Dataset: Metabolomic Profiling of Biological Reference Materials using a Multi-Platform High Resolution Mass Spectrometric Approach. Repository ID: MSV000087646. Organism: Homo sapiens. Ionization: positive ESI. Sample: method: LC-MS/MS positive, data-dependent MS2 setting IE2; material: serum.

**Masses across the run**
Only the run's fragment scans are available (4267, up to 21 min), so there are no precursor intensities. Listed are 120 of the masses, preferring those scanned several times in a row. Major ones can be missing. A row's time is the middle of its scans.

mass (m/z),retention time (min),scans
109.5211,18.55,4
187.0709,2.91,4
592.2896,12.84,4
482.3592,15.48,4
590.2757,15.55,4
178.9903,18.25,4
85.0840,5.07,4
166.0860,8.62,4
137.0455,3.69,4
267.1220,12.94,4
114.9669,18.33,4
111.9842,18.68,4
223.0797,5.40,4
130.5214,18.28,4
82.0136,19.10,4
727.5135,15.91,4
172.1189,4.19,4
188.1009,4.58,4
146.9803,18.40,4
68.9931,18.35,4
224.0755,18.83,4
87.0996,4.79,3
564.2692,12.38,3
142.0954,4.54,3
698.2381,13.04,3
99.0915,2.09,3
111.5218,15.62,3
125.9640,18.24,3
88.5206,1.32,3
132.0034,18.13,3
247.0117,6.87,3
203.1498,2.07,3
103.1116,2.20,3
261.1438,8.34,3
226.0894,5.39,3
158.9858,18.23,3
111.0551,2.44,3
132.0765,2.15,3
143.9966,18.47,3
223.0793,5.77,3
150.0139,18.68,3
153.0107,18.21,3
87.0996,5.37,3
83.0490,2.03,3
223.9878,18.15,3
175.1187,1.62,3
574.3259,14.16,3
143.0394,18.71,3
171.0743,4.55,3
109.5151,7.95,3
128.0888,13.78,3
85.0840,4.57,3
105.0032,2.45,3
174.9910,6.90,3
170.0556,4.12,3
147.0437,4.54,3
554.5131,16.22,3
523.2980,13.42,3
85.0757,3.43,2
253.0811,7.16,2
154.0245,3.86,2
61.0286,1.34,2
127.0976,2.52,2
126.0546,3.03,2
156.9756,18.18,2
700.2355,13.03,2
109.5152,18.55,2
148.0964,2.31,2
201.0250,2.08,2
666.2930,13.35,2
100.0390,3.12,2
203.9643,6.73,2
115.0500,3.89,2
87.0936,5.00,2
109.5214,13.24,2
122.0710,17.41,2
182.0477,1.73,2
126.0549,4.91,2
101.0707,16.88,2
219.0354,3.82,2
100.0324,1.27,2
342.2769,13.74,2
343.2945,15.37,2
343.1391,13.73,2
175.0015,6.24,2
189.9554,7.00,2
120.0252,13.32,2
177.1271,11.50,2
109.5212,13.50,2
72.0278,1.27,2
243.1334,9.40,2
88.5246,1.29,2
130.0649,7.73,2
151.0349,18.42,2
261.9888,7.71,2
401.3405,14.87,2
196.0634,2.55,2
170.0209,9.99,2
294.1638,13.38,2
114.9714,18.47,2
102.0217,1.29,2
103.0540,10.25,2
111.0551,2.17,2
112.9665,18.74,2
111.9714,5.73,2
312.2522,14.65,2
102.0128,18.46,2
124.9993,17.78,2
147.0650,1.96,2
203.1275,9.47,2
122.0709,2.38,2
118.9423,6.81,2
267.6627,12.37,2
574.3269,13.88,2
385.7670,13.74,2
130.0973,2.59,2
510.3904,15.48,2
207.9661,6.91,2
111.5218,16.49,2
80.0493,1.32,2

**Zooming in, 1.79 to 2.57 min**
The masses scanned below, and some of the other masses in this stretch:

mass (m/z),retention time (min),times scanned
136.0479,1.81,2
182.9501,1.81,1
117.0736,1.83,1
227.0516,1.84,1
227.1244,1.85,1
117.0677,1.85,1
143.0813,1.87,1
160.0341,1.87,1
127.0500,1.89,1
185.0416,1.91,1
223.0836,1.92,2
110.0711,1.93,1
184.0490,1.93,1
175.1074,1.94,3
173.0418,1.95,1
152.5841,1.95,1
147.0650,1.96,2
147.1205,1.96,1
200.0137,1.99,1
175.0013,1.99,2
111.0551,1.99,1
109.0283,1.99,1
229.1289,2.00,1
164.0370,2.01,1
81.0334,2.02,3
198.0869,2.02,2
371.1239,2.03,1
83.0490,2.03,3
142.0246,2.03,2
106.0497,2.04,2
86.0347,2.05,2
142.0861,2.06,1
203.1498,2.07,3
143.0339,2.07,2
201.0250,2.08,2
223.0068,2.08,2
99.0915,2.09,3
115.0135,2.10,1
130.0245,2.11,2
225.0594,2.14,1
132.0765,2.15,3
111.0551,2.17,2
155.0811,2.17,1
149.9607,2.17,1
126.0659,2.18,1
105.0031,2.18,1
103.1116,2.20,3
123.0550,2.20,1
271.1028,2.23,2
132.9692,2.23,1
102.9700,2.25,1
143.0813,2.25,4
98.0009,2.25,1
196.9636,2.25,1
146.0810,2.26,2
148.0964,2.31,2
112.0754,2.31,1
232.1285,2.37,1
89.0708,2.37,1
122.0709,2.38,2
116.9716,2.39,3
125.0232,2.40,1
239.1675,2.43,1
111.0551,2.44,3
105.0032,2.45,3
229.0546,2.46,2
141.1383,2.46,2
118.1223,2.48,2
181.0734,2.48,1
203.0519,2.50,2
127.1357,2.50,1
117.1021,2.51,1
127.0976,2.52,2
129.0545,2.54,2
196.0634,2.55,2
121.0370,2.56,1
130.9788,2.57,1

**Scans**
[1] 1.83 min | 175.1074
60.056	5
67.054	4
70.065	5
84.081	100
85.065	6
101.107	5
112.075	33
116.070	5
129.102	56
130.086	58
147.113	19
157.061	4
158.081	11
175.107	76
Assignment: Likely formula C7H14N2O3 ([M+H]+, ion C7H15N2O3+).
Annotated peaks:
- 67.054 C5H7+ (loss of C2H8N2O3)
- 70.065 C4H8N+ (loss of C3H7NO3)
- 84.081 C5H10N+ (loss of C2H5NO3)
- 85.065 C5H9O+ (loss of C2H6N2O2)
- 101.107 C5H13N2+ (loss of C2H2O3)
- 112.075 C6H10NO+ (loss of CH5NO2)
- 116.070 C5H10NO2+ (loss of C2H5NO)
- 129.102 C6H13N2O+ (loss of CH2O2)
- 130.086 C6H12NO2+ (loss of CH3NO)
- 147.113 C6H15N2O2+ (loss of CO)
- 158.081 C7H12NO3+ (loss of NH3)
- 175.107 C7H15N2O3+ (precursor)

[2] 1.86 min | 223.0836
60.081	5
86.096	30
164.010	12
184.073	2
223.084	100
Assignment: Likely formula C7H16N2O4P ([M]+, ion C7H16N2O4P+).
Ranked candidates for C7H16N2O4P [M]+:
- C[N+](C)(C)CCOP(=O)(O)OCC#N (in silico), p=23%
- not listed, p=77%
Annotated peaks:
- 60.081 C3H10N+ (loss of C4H6NO4P)
- 86.096 C5H12N+ (loss of C2H4NO4P)
- 164.010 C4H7NO4P+ (loss of C3H9N)
- 184.073 C5H15NO4P+ (loss of C2HN)
- 223.084 C7H16N2O4P+ (precursor)

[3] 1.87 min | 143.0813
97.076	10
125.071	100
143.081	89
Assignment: Likely formula C6H10N2O2 ([M+H]+, ion C6H11N2O2+).
Ranked candidates for C6H10N2O2 [M+H]+:
- [5-(hydrazinylmethyl)furan-2-yl]methanol, NNCc1ccc(CO)o1, p=10%
- 1-(1-methylimidazol-4-yl)ethane-1,2-diol, Cn1cnc(C(O)CO)c1, p=9%
- not listed, p=81%
Annotated peaks:
- 97.076 C5H9N2+ (loss of CH2O2)
- 125.071 C6H9N2O+ (loss of H2O)
- 143.081 C6H11N2O2+ (precursor)

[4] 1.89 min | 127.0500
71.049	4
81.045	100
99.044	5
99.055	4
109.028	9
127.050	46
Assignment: Likely formula C5H6N2O2 ([M+H]+, ion C5H7N2O2+).
Ranked candidates for C5H6N2O2 [M+H]+:
- 4-imidazoleacetic acid, O=C(O)Cc1cnc[nH]1, p=38%
- 4,5-dihydropyrimidine-4-carboxylic acid, O=C(O)C1CC=NC=N1, p=7%
- not listed, p=55%
Annotated peaks:
- 71.049 C4H7O+ (loss of CN2O)
- 81.045 C4H5N2+ (loss of CH2O2)
- 99.055 C4H7N2O+ (loss of CO)
- 127.050 C5H7N2O2+ (precursor)

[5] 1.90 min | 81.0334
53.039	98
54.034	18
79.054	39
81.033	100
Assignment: Ion formula C5H5O+; adduct and structure open.
Annotated peaks:
- 53.039 C4H5+ (loss of CO)
- 81.033 C5H5O+ (precursor)

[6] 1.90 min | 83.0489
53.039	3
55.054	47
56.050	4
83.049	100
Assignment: Ion formula C5H7O+; adduct and structure open. May be an in-source fragment.
Annotated peaks:
- 53.039 C4H5+ (loss of CH2O)
- 55.054 C4H7+ (loss of CO)
- 83.049 C5H7O+ (precursor)

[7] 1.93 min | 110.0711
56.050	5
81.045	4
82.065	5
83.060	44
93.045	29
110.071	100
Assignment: Ion formula C5H8N3+; adduct and structure open. May be an in-source fragment.
Annotated peaks:
- 56.050 C3H6N+ (loss of C2H2N2)
- 81.045 C4H5N2+ (loss of CH3N)
- 83.060 C4H7N2+ (loss of HCN)
- 93.045 C5H5N2+ (loss of NH3)
- 110.071 C5H8N3+ (precursor)

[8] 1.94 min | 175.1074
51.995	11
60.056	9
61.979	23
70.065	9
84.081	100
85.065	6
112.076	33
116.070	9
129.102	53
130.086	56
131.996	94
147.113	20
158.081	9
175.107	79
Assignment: Ion formula C7H15N2O3+; adduct and structure open. Likely class: Carboxylic acids and derivatives.
Annotated peaks:
- 51.995 C3O+•
- 70.065 C4H8N+ (loss of C3H7NO3)
- 84.081 C5H10N+ (loss of C2H5NO3)
- 85.065 C5H9O+ (loss of C2H6N2O2)
- 112.076 C6H10NO+ (loss of CH5NO2)
- 116.070 C5H10NO2+ (loss of C2H5NO)
- 129.102 C6H13N2O+ (loss of CH2O2)
- 130.086 C6H12NO2+ (loss of CH3NO)
- 147.113 C6H15N2O2+ (loss of CO)
- 158.081 C7H12NO3+ (loss of NH3)
- 175.107 C7H15N2O3+ (precursor)

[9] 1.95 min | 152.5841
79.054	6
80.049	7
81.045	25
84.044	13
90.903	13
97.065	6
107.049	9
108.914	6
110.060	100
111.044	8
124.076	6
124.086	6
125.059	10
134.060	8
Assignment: No confident match or formula.

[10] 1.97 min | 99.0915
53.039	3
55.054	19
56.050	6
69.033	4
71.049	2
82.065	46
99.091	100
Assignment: Likely formula C5H10N2 ([M+H]+, ion C5H11N2+).
Ranked candidates for C5H10N2 [M+H]+:
- 5-aminopentanenitrile, N#CCCCCN, p=20%
- not listed, p=80%
Annotated peaks:
- 53.039 C4H5+ (loss of CH6N2)
- 55.054 C4H7+ (loss of CH4N2)
- 56.050 C3H6N+ (loss of C2H5N)
- 82.065 C5H8N+ (loss of NH3)
- 99.091 C5H11N2+ (precursor)

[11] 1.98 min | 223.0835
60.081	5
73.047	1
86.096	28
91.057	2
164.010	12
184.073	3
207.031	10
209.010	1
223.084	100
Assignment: Likely formula C7H16N2O4P ([M]+, ion C7H16N2O4P+).
Ranked candidates for C7H16N2O4P [M]+:
- C[N+](C)(C)CCOP(=O)(O)OCC#N (in silico), p=23%
- not listed, p=77%
Annotated peaks:
- 60.081 C3H10N+ (loss of C4H6NO4P)
- 86.096 C5H12N+ (loss of C2H4NO4P)
- 164.010 C4H7NO4P+ (loss of C3H9N)
- 184.073 C5H15NO4P+ (loss of C2HN)
- 223.084 C7H16N2O4P+ (precursor)

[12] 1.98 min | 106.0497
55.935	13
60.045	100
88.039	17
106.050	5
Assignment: [M+H]+ of C3H7NO3; best candidate, uncertain: SERINE, NC(CO)C(=O)O.
Ranked candidates for C3H7NO3 [M+H]+:
- SERINE, NC(CO)C(=O)O, p=55%
- not listed, p=45%
Annotated peaks:
- 60.045 C2H6NO+ (loss of CH2O2)
- 88.039 C3H6NO2+ (loss of H2O)
- 106.050 C3H8NO3+ (precursor)

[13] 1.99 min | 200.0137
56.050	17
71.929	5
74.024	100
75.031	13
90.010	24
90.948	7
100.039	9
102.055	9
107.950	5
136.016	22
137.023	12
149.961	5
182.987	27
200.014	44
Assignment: Formula candidates: C4H11NO4PS+, score 0.82. Assuming C4H11NO4PS+: assigned product ions: 182.987 C4H8O4PS+, 136.016 C3H7NO3P+, 56.050 C3H6N+. Neutral losses: NH3 to 182.987.

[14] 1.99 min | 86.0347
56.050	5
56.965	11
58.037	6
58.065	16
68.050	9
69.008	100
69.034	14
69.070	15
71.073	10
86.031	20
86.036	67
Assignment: Likely formula C2H3N3O ([M+H]+, ion C2H4N3O+).
Ranked candidates for C2H3N3O [M+H]+:
- N=c1cn[nH]o1, p=17%
- cyanourea, N#CNC(N)=O, p=3%
- not listed, p=80%
Annotated peaks:
- 69.008 C2HN2O+ (loss of NH3)
- 86.036 C2H4N3O+ (precursor)

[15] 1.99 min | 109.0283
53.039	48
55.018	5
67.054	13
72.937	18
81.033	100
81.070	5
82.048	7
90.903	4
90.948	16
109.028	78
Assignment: Ion formula C6H5O2+; adduct and structure open.
Ranked candidates:
- 5-Hydroxymethyl-2-furancarboxaldehyde, O=Cc1ccc(CO)o1 as [M+H-H2O]+, p=9%
- pyrylium-3-carbaldehyde, O=Cc1ccc[o+]c1 as [M]+, p=4%
- 1,4-benzoquinone, O=C1C=CC(=O)C=C1 as [M+H]+, p=4%
- 4-oxohexa-2,5-dienoic acid, C=CC(=O)C=CC(=O)O as [M+H-H2O]+, p=4%
- not listed, p=79%
Annotated peaks:
- 53.039 C4H5+ (loss of C2O2)
- 55.018 C3H3O+ (loss of C3H2O)
- 81.033 C5H5O+ (loss of CO)
- 109.028 C6H5O2+ (precursor)

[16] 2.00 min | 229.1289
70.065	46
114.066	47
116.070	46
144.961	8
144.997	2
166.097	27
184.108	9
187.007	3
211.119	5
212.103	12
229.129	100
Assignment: [M+H]+ of N(delta)-(5-Methyl-4-oxo-2-imidazolin-2-yl)ornithine (C9H16N4O3); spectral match. C1(C)N=C(NCCCC(N)C(=O)O)NC1=O The spectrum does not separate it from Cc1[nH]c(NCCCC(N)C(=O)O)nc1O.
Annotated peaks:
- 70.065 C4H8N+ (loss of C5H9N3O3)
- 114.066 C4H8N3O+ (loss of C5H9NO2)
- 116.070 C5H10NO2+ (loss of C4H7N3O)
- 166.097 C8H12N3O+ (loss of CH5NO2)
- 184.108 C8H14N3O2+ (loss of CH3NO)
- 211.119 C9H15N4O2+ (loss of H2O)
- 212.103 C9H14N3O3+ (loss of NH3)
- 229.129 C9H17N4O3+ (precursor)

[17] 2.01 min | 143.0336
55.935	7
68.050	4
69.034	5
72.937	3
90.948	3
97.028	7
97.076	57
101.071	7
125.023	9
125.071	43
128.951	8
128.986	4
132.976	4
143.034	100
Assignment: Likely formula C6H6O4 ([M+H]+, ion C6H7O4+).

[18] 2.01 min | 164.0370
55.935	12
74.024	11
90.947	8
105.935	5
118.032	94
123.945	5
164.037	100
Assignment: Likely formula C5H9NO3S ([M+H]+, ion C5H10NO3S+). A better scan would help confirm this.
Ranked candidates for C5H9NO3S [M+H]+:
- 1-oxo-1,4-thiazinane-3-carboxylic acid, O=C(O)C1C[S+]([O-])CCN1, p=16%
- Tiopronin, CC(S)C(=O)NCC(=O)O, p=14%
- not listed, p=70%
Annotated peaks:
- 74.024 C2H4NO2+ (loss of C3H6OS)
- 118.032 C4H8NOS+ (loss of CH2O2)
- 164.037 C5H10NO3S+ (precursor)

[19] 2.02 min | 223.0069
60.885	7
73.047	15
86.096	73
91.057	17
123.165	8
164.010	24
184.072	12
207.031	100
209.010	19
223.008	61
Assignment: Likely siloxane background ion.

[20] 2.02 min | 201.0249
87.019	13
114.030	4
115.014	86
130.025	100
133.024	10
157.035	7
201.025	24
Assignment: Likely formula C5H4N4O5 ([M+H]+, ion C5H5N4O5+).
Annotated peaks:
- 87.019 C2H3N2O2+ (loss of C3H2N2O3)
- 114.030 C3H4N3O2+ (loss of C2HNO3)
- 115.014 C3H3N2O3+ (loss of C2H2N2O2)
- 130.025 C3H4N3O3+ (loss of C2HNO2)
- 133.024 C3H5N2O4+ (loss of C2N2O)
- 157.035 C4H5N4O3+ (loss of CO2)
- 201.025 C5H5N4O5+ (precursor)

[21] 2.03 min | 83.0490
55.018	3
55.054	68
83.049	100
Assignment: Ion formula C5H7O+; adduct and structure open. May be an in-source fragment.
Annotated peaks:
- 55.018 C3H3O+ (loss of C2H4)
- 55.054 C4H7+ (loss of CO)
- 83.049 C5H7O+ (precursor)

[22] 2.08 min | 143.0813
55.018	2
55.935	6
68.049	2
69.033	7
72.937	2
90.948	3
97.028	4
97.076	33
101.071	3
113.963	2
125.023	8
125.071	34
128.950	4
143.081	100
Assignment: Likely formula C6H10N2O2 ([M+H]+, ion C6H11N2O2+).
Ranked candidates for C6H10N2O2 [M+H]+:
- [5-(hydrazinylmethyl)furan-2-yl]methanol, NNCc1ccc(CO)o1, p=9%
- 1-(1-methylimidazol-4-yl)ethane-1,2-diol, Cn1cnc(C(O)CO)c1, p=9%
- not listed, p=82%
Annotated peaks:
- 55.018 C3H3O+ (loss of C3H8N2O)
- 68.049 C4H6N+ (loss of C2H5NO2)
- 69.033 C4H5O+ (loss of C2H6N2O)
- 97.028 C5H5O2+ (loss of CH6N2)
- 97.076 C5H9N2+ (loss of CH2O2)
- 101.071 C4H9N2O+ (loss of C2H2O)
- 125.071 C6H9N2O+ (loss of H2O)
- 143.081 C6H11N2O2+ (precursor)

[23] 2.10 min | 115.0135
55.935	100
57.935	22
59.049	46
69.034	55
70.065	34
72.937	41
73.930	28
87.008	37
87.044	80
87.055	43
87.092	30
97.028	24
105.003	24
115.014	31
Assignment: Tentative composition C3H3N2O3+. Some main peaks are unassigned, so the spectrum may be mixed.

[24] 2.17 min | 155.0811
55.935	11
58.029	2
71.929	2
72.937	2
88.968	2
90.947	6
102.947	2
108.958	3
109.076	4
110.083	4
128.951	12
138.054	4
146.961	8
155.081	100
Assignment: Likely formula C7H10N2O2 ([M+H]+, ion C7H11N2O2+).

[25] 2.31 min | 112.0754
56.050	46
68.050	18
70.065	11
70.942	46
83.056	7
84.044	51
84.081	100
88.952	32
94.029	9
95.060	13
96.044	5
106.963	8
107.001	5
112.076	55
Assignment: Ion formula C6H10NO+; adduct and structure open. May be an in-source fragment.
Annotated peaks:
- 56.050 C3H6N+ (loss of C3H4O)
- 68.050 C4H6N+ (loss of C2H4O)
- 70.065 C4H8N+ (loss of C2H2O)
- 84.044 C4H6NO+ (loss of C2H4)
- 84.081 C5H10N+ (loss of CO)
- 96.044 C5H6NO+ (loss of CH4)
- 112.076 C6H10NO+ (precursor)

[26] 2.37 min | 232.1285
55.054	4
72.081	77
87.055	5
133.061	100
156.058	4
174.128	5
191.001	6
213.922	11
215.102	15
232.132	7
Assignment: Likely formula C9H17N3O4 ([M+H]+, ion C9H18N3O4+). Likely class: Carboxylic acids and derivatives.
Ranked candidates for C9H17N3O4 [M+H]+:
- H-Val-Asn-OH, CC(C)C(N)C(=O)NC(CC(N)=O)C(=O)O, p=48%
- not listed, p=52%
Annotated peaks:
- 55.054 C4H7+ (loss of C5H11N3O4)
- 72.081 C4H10N+ (loss of C5H8N2O4)
- 87.055 C3H7N2O+ (loss of C6H11NO3)
- 133.061 C4H9N2O3+ (loss of C5H9NO)
- 215.102 C9H15N2O4+ (loss of NH3)

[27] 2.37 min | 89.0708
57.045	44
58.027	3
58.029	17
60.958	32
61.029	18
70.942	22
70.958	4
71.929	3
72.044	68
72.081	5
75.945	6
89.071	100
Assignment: Ion formula C3H9N2O+; adduct and structure open. May be an in-source fragment.
Annotated peaks:
- 57.045 C2H5N2+ (loss of CH4O)
- 58.029 C2H4NO+ (loss of CH5N)
- 72.044 C3H6NO+ (loss of NH3)
- 89.071 C3H9N2O+ (precursor)

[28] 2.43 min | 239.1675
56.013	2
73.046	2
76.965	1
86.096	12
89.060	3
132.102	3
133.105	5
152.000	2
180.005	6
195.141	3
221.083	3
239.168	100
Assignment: Unassigned.

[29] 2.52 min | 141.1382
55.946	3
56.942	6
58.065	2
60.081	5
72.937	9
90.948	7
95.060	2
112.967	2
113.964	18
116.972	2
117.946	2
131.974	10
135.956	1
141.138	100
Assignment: Ion formula C8H17N2+; adduct and structure open. Another ion of the same compound would help confirm this.

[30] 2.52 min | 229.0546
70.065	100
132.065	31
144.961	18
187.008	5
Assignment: Unknown.

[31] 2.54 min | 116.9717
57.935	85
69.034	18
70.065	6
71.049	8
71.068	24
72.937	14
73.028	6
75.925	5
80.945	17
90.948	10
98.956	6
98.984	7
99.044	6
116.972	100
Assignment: Likely inorganic or metal-containing ion. A better scan would help confirm this.

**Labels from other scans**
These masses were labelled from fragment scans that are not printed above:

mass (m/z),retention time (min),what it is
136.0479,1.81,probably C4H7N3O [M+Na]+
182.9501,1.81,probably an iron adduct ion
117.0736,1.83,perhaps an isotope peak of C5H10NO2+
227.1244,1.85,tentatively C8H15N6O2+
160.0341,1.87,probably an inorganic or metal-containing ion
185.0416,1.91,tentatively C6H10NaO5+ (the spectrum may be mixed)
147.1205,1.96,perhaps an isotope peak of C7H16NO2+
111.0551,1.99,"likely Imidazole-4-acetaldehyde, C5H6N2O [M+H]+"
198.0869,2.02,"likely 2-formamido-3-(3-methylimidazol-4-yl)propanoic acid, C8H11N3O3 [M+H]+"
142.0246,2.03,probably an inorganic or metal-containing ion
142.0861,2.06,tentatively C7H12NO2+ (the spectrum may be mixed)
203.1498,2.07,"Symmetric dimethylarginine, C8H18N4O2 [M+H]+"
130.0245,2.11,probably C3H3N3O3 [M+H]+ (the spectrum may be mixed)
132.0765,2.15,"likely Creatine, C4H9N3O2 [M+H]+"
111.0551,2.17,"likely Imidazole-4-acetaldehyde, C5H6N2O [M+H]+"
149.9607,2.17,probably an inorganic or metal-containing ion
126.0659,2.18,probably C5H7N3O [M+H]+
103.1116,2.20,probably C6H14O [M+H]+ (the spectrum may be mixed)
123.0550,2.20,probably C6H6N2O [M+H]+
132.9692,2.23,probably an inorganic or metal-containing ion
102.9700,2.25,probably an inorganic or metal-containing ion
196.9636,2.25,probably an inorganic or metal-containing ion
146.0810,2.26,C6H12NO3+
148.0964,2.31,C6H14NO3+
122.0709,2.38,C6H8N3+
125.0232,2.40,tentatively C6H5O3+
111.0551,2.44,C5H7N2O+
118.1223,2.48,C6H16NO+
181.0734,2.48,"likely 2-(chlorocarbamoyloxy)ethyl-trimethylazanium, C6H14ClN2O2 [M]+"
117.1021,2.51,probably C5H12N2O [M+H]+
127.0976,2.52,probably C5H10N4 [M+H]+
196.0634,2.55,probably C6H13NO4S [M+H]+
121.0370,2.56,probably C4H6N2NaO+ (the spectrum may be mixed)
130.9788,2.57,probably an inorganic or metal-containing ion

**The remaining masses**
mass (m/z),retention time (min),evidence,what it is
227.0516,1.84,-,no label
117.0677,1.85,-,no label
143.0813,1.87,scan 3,probably C6H10N2O2 [M+H]+
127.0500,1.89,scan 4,probably C5H6N2O2 [M+H]+
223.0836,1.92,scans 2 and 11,probably C7H16N2O4P [M]+
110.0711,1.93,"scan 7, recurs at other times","C5H8N3+ (perhaps background, or a peak's tail)"
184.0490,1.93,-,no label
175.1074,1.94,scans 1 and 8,probably C7H14N2O3 [M+H]+
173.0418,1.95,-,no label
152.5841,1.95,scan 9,no label
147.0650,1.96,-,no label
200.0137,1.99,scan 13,no label
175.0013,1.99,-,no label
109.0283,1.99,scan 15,C6H5O2+
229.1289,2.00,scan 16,"putatively N(delta)-(5-Methyl-4-oxo-2-imidazolin-2-yl)ornithine or an isomer, C9H16N4O3 [M+H]+"
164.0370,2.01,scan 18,probably C5H9NO3S [M+H]+
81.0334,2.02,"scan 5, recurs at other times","C5H5O+ (perhaps background, or a peak's tail)"
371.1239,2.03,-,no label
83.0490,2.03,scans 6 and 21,C5H7O+
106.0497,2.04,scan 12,"tentatively SERINE, C3H7NO3 [M+H]+"
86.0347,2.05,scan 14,probably C2H3N3O [M+H]+
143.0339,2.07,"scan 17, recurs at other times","probably C6H6O4 [M+H]+ (perhaps background, or a peak's tail)"
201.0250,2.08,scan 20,probably C5H4N4O5 [M+H]+
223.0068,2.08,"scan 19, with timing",probably [M+Na]+ of the molecule that gives 201.0250 (C5H4N4O5)
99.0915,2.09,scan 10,probably C5H10N2 [M+H]+
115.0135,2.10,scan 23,tentatively C3H3N2O3+ (the spectrum may be mixed)
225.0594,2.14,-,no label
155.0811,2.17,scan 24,probably C7H10N2O2 [M+H]+
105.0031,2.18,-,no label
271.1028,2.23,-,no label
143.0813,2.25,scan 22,probably C6H10N2O2 [M+H]+
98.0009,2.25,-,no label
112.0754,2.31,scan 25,C6H10NO+
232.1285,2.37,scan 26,probably C9H17N3O4 [M+H]+
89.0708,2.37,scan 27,C3H9N2O+
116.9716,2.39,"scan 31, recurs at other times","probably an inorganic or metal-containing ion (perhaps background, or a peak's tail)"
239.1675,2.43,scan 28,no label
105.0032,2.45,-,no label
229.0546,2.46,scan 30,no label
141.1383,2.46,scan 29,probably C8H17N2+
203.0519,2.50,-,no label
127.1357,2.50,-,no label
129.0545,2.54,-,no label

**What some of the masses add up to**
- At 2.08 min, 2 masses probably come from one molecule, C5H4N4O5: 201.0250 [M+H]+ and 223.0068 [M+Na]+.